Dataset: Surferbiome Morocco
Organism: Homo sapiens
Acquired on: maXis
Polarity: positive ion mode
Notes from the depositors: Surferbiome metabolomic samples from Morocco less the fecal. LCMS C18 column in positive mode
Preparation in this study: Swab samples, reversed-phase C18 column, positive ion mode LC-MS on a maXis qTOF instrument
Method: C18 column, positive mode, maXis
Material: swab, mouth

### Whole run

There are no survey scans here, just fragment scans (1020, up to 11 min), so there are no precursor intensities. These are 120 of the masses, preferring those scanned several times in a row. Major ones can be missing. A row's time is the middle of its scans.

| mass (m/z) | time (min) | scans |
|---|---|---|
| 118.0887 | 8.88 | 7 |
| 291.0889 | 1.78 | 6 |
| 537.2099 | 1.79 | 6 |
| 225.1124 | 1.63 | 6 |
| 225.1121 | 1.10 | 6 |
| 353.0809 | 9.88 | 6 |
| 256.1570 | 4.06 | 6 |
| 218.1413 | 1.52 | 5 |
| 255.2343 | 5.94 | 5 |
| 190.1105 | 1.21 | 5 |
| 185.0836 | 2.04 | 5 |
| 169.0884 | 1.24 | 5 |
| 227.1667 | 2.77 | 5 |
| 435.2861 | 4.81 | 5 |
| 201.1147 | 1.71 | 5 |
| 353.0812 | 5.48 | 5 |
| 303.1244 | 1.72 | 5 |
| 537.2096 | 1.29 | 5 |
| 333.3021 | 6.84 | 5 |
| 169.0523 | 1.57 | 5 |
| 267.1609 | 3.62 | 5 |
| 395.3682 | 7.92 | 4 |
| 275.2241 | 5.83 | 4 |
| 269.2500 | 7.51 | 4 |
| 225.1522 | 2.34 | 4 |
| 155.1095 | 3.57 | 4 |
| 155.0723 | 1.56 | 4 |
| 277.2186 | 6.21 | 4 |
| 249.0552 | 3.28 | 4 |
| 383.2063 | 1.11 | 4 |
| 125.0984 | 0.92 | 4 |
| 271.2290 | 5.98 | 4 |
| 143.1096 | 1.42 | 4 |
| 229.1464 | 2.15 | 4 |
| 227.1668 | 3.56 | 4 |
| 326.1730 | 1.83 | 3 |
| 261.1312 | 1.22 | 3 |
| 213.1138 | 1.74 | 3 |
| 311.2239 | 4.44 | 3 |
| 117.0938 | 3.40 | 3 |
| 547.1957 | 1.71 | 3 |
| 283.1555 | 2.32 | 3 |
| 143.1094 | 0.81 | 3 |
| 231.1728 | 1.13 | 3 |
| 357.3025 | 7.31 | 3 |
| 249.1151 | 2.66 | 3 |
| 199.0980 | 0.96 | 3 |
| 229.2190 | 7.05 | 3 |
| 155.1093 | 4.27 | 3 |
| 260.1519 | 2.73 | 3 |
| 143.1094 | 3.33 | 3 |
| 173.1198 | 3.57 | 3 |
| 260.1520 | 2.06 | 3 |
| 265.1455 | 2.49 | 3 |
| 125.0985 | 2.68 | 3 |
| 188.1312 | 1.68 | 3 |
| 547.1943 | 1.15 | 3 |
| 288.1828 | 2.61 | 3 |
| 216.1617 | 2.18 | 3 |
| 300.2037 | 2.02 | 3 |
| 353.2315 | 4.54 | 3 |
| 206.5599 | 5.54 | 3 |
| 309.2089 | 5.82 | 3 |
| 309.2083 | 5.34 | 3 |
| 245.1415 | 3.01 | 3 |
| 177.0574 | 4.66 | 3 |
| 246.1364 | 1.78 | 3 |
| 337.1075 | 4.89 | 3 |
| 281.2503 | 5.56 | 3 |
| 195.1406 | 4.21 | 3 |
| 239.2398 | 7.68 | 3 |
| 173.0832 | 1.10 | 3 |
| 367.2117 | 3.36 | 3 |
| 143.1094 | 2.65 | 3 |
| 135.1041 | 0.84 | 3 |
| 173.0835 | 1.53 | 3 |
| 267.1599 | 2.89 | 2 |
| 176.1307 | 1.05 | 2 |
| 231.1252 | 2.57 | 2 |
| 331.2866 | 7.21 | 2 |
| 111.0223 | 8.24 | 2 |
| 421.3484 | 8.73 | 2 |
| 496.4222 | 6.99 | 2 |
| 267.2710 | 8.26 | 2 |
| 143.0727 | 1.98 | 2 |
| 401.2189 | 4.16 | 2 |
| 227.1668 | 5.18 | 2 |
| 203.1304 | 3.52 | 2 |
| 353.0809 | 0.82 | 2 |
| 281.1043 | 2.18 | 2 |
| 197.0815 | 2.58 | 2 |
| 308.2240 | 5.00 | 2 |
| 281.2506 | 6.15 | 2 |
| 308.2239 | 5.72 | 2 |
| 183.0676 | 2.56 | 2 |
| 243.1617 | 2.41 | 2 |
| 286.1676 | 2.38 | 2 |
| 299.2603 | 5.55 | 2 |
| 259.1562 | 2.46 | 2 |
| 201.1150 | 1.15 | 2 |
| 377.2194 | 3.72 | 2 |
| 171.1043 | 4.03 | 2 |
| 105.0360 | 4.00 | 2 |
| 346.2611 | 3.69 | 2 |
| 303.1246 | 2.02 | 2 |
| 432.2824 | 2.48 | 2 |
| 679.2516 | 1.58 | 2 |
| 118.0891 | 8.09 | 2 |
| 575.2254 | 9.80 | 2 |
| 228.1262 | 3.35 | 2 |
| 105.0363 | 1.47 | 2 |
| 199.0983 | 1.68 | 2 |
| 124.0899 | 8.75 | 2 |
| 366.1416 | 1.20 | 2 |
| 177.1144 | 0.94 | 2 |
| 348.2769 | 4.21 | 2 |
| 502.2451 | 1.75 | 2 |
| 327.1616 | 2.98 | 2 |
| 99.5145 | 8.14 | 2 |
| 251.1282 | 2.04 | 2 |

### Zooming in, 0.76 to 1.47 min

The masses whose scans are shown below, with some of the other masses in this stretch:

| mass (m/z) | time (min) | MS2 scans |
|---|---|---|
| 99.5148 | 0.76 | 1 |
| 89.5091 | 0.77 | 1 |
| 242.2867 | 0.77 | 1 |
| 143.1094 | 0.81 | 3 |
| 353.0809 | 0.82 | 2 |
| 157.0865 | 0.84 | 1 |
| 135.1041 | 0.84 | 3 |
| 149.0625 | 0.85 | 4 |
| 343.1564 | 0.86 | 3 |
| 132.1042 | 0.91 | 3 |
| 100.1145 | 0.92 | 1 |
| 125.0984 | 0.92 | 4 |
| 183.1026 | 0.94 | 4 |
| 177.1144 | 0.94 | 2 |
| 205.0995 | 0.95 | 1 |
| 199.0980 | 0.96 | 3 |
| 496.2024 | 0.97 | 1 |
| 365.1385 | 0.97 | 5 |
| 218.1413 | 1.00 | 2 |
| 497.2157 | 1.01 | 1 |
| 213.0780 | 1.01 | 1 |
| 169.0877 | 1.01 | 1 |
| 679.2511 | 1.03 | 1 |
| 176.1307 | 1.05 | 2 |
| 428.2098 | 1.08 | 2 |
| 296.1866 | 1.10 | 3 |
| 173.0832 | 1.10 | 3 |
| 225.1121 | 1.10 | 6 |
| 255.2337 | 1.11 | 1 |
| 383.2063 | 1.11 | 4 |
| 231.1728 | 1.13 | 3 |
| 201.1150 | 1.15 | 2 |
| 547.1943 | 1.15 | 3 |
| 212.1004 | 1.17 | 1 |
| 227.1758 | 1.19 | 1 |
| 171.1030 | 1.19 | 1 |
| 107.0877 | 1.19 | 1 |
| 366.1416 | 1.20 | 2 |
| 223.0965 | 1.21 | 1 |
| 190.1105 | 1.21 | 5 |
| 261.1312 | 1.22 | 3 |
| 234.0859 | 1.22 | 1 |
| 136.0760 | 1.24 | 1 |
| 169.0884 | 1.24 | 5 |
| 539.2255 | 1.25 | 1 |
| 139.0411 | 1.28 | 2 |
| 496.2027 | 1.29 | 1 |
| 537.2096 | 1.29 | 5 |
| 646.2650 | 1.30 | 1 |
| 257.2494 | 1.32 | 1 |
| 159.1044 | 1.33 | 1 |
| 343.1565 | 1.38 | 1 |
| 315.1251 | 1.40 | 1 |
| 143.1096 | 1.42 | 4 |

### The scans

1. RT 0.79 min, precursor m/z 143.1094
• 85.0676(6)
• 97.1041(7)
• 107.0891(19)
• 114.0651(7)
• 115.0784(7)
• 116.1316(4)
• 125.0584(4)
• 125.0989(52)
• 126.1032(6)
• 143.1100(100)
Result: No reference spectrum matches. No formula scored well. Mass differences fit H2O to 125.0989, C2H4 to 115.0784, 2 H2O to 107.0891, CH2O2 to 97.1041. By mass alone: 125.0989 C8H13O+.

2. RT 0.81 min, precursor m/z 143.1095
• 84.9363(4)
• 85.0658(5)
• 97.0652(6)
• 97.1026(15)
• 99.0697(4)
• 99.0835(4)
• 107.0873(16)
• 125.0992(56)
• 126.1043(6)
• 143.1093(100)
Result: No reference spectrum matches. No formula scored well. Mass differences fit H2O to 125.0992, 2 H2O to 107.0873. By mass alone: 97.1026 C7H13+.

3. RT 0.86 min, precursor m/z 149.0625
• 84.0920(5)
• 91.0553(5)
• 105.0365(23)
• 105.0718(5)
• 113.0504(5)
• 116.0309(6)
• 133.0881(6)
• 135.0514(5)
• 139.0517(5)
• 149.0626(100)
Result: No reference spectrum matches. No formula scored well. Mass differences fit CO2 to 105.0718. By mass alone: 91.0553 C7H7+.

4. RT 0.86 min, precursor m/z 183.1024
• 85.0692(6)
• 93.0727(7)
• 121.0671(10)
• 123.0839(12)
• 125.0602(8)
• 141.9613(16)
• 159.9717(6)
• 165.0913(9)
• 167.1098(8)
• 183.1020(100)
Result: Ion formula probably C10H15O3+. May be an in-source fragment.

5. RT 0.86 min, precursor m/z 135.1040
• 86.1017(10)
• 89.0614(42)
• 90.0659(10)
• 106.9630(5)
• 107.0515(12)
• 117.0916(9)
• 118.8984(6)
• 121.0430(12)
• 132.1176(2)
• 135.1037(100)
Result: Composition C6H15O3+; not identified further. A better scan would help confirm this.

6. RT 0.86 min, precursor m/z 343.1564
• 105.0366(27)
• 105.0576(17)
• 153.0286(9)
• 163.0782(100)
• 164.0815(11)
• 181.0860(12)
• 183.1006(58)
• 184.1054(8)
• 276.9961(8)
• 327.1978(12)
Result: Likely Di(propylene glycol) dibenzoate, CC(COCC(C)OC(=O)c1ccccc1)OC(=O)c1ccccc1 or a close isomer (C20H22O5, [M+H]+).

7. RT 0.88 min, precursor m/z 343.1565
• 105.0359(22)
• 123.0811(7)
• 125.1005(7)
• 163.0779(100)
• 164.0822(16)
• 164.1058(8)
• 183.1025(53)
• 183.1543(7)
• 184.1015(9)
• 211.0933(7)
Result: Likely Di(propylene glycol) dibenzoate, CC(COCC(C)OC(=O)c1ccccc1)OC(=O)c1ccccc1 or a close isomer (C20H22O5, [M+H]+). Estimated probability 0.74.
Peak assignments:
m/z 105.0359 C7H5O+
m/z 123.0811 C8H11O+
m/z 163.0779 C10H11O2+
m/z 183.1025 C10H15O3+
Structure candidates for C20H22O5 [M+H]+, most likely first:
0.43 Di(propylene glycol) dibenzoate, CC(COCC(C)OC(=O)c1ccccc1)OC(=O)c1ccccc1
0.05 2-(2-benzoyloxypropoxy)propyl benzoate, CC(COC(=O)c1ccccc1)OCC(C)OC(=O)c1ccccc1
0.52 not listed

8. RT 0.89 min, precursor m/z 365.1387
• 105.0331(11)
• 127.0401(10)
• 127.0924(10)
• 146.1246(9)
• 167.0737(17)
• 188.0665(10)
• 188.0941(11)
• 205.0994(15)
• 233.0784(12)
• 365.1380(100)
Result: Composition C20H22NaO5+; not identified further. This ion alone may not settle the call.

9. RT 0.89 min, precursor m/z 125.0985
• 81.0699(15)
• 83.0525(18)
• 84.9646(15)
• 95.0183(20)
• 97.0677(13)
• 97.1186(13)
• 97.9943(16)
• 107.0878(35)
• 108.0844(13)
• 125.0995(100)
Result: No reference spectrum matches. No formula scored well. Mass differences fit H2O to 107.0878, C2H4 to 97.0677, C3H6 to 83.0525. By mass alone: 107.0878 C8H11+.

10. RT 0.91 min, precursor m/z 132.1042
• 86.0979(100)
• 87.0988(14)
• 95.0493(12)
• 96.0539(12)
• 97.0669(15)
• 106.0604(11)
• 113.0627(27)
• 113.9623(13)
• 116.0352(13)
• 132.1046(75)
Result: Ion formula probably C6H14NO2+. A better scan would help confirm this. Estimated probability 0.90.
Peak assignments:
m/z 86.0979 C5H12N+ (loss of CH2O2)
m/z 97.0669 C6H9O+ (loss of H2O + NH3)
m/z 132.1046 C6H14NO2+ precursor
Structure candidates for C6H13NO2 [M+H]+, most likely first:
0.15 Leucine, CC(C)CC(N)C(=O)O
0.03 Isoleucine, CCC(C)C(N)C(=O)O
0.82 not listed

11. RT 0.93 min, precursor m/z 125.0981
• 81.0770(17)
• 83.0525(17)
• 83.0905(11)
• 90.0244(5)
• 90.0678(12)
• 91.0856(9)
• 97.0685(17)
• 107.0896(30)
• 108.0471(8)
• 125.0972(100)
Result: Composition C8H13O+; not identified further. A better scan would help confirm this.

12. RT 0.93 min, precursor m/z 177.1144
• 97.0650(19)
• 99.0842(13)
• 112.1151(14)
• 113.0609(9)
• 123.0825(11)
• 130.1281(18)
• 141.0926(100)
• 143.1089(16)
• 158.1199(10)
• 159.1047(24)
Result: Ion formula probably C8H17O4+. Estimated probability 0.54.
Peak assignments:
m/z 97.0650 C6H9O+
m/z 113.0609 C6H9O2+
m/z 123.0825 C8H11O+ (loss of 3 H2O)
m/z 141.0926 C8H13O2+ (loss of 2 H2O)
m/z 159.1047 C8H15O3+ (loss of H2O)

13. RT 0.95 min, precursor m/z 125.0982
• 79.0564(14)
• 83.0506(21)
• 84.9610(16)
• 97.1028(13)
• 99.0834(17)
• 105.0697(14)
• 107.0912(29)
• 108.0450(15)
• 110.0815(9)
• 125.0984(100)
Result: Composition C8H13O+; not identified further. A better scan would help confirm this.

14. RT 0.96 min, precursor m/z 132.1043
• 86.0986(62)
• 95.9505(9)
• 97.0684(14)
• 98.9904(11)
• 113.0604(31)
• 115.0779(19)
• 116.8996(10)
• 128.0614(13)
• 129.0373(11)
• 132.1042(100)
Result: Composition C6H14NO2+; not identified further. A better scan would help confirm this.

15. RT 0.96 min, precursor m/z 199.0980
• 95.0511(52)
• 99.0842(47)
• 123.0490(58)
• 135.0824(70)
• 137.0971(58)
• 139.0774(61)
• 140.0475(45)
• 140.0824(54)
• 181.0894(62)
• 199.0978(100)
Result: Composition C10H15O4+; not identified further.

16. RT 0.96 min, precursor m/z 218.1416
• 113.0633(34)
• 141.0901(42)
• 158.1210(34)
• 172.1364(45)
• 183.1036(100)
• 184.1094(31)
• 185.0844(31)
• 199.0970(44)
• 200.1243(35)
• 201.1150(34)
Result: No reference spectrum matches. Candidate ion formulas, none certain: C10H20NO4+ 0.52. If right, neutral C10H19NO4, [M+H]+. Under C10H20NO4+: fragments: 201.1150 C10H17O4+, 183.1036 C10H15O3+, 172.1364 C9H18NO2+. Mass differences fit NH3 to 201.1150, H2O + NH3 to 183.1036, CH2O2 to 172.1364, C2H4O2 to 158.1210.

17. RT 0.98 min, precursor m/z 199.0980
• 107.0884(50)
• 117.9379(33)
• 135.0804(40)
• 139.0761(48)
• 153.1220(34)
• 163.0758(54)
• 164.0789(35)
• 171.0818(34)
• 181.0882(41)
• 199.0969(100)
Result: Ion formula probably C10H15O4+. Much of the strong signal is not assigned to this ion.

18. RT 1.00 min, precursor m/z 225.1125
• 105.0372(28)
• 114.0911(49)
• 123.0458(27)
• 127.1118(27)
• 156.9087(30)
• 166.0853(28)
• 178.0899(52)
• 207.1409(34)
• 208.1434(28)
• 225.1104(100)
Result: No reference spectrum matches. No formula scored well.

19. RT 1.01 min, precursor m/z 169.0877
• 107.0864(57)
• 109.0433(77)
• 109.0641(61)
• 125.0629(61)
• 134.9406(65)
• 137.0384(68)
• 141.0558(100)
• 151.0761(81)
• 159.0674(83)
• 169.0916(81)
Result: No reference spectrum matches. No formula scored well. Mass differences fit H2O to 151.0761, C2H4 to 141.0558.

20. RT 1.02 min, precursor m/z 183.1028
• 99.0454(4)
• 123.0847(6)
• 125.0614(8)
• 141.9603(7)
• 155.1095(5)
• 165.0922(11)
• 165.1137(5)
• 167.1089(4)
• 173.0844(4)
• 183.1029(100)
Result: Composition C10H15O3+; not identified further.

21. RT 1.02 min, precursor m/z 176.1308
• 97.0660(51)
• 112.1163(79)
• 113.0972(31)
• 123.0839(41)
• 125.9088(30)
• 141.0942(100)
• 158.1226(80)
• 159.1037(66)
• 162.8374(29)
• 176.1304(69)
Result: Ion formula probably C8H18NO3+. Much of the strong signal is not assigned to this ion.

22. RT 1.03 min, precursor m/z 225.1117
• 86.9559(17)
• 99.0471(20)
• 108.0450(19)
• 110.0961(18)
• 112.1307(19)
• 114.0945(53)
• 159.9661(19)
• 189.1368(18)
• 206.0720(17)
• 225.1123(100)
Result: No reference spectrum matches. No formula scored well. Mass differences fit HCl to 189.1368.

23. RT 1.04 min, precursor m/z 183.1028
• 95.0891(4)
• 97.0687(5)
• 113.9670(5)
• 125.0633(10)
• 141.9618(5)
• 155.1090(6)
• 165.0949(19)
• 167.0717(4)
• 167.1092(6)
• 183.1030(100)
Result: Composition C10H15O3+; not identified further.

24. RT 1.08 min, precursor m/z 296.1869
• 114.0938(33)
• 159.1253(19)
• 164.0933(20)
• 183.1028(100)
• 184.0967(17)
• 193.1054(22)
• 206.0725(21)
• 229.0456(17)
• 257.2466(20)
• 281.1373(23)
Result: Ion formula probably C16H26NO4+.

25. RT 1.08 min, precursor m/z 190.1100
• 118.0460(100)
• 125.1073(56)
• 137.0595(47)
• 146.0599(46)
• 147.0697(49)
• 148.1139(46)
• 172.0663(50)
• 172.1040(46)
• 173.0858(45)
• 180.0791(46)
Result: Ion formula probably C8H16NO4+. A better scan would help confirm this. Much of the strong signal is not assigned to this ion.

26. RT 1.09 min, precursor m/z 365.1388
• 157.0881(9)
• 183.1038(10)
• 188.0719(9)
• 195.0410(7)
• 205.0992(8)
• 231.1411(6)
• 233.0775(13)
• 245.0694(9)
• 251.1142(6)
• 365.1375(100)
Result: Ion formula probably C20H22NaO5+. This ion alone may not settle the call.

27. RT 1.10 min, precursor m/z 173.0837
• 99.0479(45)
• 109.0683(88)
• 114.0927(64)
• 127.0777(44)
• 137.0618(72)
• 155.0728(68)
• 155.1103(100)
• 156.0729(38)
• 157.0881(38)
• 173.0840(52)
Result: Composition C8H13O4+; not identified further. A better scan would help confirm this. Much of the strong signal is not assigned to this ion.

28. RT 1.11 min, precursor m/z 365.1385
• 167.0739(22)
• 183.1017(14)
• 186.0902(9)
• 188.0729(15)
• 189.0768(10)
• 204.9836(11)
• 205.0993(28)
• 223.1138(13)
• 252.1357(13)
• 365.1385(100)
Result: Ion formula probably C20H22NaO5+. This ion alone may not settle the call.

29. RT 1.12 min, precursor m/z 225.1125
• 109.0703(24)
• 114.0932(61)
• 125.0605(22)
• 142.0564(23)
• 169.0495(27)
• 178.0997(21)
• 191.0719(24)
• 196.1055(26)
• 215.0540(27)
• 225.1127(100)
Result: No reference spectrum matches. No formula scored well. Mass differences fit C4H8 to 169.0495.

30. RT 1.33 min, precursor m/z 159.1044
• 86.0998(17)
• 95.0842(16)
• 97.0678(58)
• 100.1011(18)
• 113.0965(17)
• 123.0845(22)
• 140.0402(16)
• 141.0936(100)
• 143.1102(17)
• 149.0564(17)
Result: Ion formula probably C8H15O3+. A better scan would help confirm this. Much of the strong signal is not assigned to this ion.

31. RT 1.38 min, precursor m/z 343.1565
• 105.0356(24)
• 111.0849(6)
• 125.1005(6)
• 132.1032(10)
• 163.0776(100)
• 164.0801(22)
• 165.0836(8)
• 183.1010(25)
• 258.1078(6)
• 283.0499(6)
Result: Likely Di(propylene glycol) dibenzoate, CC(COCC(C)OC(=O)c1ccccc1)OC(=O)c1ccccc1 or a close isomer (C20H22O5, [M+H]+). Estimated probability 0.74.
Peak assignments:
m/z 105.0356 C7H5O+
m/z 163.0776 C10H11O2+
Structure candidates for C20H22O5 [M+H]+, most likely first:
0.43 Di(propylene glycol) dibenzoate, CC(COCC(C)OC(=O)c1ccccc1)OC(=O)c1ccccc1
0.05 2-(2-benzoyloxypropoxy)propyl benzoate, CC(COC(=O)c1ccccc1)OCC(C)OC(=O)c1ccccc1
0.05 3-(3-benzoyloxypropoxy)propyl benzoate, O=C(OCCCOCCCOC(=O)c1ccccc1)c1ccccc1
0.47 not listed

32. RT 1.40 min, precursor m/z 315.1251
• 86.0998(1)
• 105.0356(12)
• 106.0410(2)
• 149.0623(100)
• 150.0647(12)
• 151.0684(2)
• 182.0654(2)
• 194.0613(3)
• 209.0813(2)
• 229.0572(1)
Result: Ion formula probably C18H19O5+. This ion alone may not settle the call. Estimated probability 0.83.
Peak assignments:
m/z 105.0356 C7H5O+
m/z 149.0623 C9H9O2+

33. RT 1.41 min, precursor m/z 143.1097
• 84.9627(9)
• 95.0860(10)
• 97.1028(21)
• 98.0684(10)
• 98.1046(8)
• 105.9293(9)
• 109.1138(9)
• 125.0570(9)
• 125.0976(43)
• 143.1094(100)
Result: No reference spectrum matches. No formula scored well. By mass alone: 97.1028 C7H13+.

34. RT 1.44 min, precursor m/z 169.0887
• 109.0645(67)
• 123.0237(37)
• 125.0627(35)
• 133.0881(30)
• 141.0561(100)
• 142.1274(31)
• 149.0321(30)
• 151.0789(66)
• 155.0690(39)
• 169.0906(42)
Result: Ion formula probably C9H13O3+.

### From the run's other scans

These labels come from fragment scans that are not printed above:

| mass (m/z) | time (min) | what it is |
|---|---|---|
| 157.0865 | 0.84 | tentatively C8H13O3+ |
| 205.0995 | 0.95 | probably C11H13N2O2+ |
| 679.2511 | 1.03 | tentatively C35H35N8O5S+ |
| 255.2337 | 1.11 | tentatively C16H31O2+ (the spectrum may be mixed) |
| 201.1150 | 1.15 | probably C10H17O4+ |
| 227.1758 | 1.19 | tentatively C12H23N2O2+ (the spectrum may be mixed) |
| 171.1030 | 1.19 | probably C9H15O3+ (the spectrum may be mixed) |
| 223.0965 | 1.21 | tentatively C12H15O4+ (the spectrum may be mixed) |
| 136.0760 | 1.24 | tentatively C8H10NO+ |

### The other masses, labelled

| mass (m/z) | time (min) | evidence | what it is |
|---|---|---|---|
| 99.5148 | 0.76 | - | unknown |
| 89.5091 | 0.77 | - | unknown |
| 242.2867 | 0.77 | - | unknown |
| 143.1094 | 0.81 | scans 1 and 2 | unknown |
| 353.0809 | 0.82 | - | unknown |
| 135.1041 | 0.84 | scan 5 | probably C6H15O3+ |
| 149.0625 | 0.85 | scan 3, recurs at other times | unknown (perhaps background, or a peak's tail) |
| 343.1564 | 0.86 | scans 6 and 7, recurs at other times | likely Di(propylene glycol) dibenzoate or an isomer, C20H22O5 [M+H]+, usually a lab contaminant (perhaps background, or a peak's tail) |
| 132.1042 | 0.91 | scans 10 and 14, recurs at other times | tentatively C6H14NO2+ (perhaps background, or a peak's tail) |
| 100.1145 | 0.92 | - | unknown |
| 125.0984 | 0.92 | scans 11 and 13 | probably C8H13O+ |
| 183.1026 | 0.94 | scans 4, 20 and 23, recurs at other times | tentatively C10H15O3+ (perhaps background, or a peak's tail) |
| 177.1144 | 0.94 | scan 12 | tentatively C8H17O4+ |
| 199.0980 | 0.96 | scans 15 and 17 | probably C10H15O4+ |
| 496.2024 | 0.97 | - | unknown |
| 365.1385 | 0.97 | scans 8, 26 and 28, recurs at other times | probably C20H22NaO5+ (perhaps background, or a peak's tail) |
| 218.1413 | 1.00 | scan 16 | unknown |
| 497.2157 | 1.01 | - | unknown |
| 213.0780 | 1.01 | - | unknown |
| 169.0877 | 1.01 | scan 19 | unknown |
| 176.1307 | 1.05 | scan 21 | tentatively C8H18NO3+ (the spectrum may be mixed) |
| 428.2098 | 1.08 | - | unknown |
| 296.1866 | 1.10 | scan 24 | tentatively C16H26NO4+ |
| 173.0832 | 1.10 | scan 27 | probably C8H13O4+ (the spectrum may be mixed) |
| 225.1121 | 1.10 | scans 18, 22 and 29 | unknown |
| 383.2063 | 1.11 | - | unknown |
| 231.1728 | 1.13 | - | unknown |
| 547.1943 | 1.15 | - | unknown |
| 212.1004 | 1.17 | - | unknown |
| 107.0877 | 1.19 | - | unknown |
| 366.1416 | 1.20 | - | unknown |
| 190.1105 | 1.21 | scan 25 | tentatively C8H16NO4+ (the spectrum may be mixed) |
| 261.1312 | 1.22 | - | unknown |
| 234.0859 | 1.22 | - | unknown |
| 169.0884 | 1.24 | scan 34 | tentatively C9H13O3+ |
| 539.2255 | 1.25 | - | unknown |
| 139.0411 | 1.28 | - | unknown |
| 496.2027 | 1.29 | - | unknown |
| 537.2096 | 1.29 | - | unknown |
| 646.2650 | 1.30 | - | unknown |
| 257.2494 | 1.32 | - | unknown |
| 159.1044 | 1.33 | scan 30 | tentatively C8H15O3+ (the spectrum may be mixed) |
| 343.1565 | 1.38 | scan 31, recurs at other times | likely Di(propylene glycol) dibenzoate or an isomer, C20H22O5 [M+H]+, usually a lab contaminant (perhaps background, or a peak's tail) |
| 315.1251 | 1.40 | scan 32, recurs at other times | tentatively C18H19O5+ (perhaps background, or a peak's tail) |
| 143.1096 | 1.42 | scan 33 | unknown |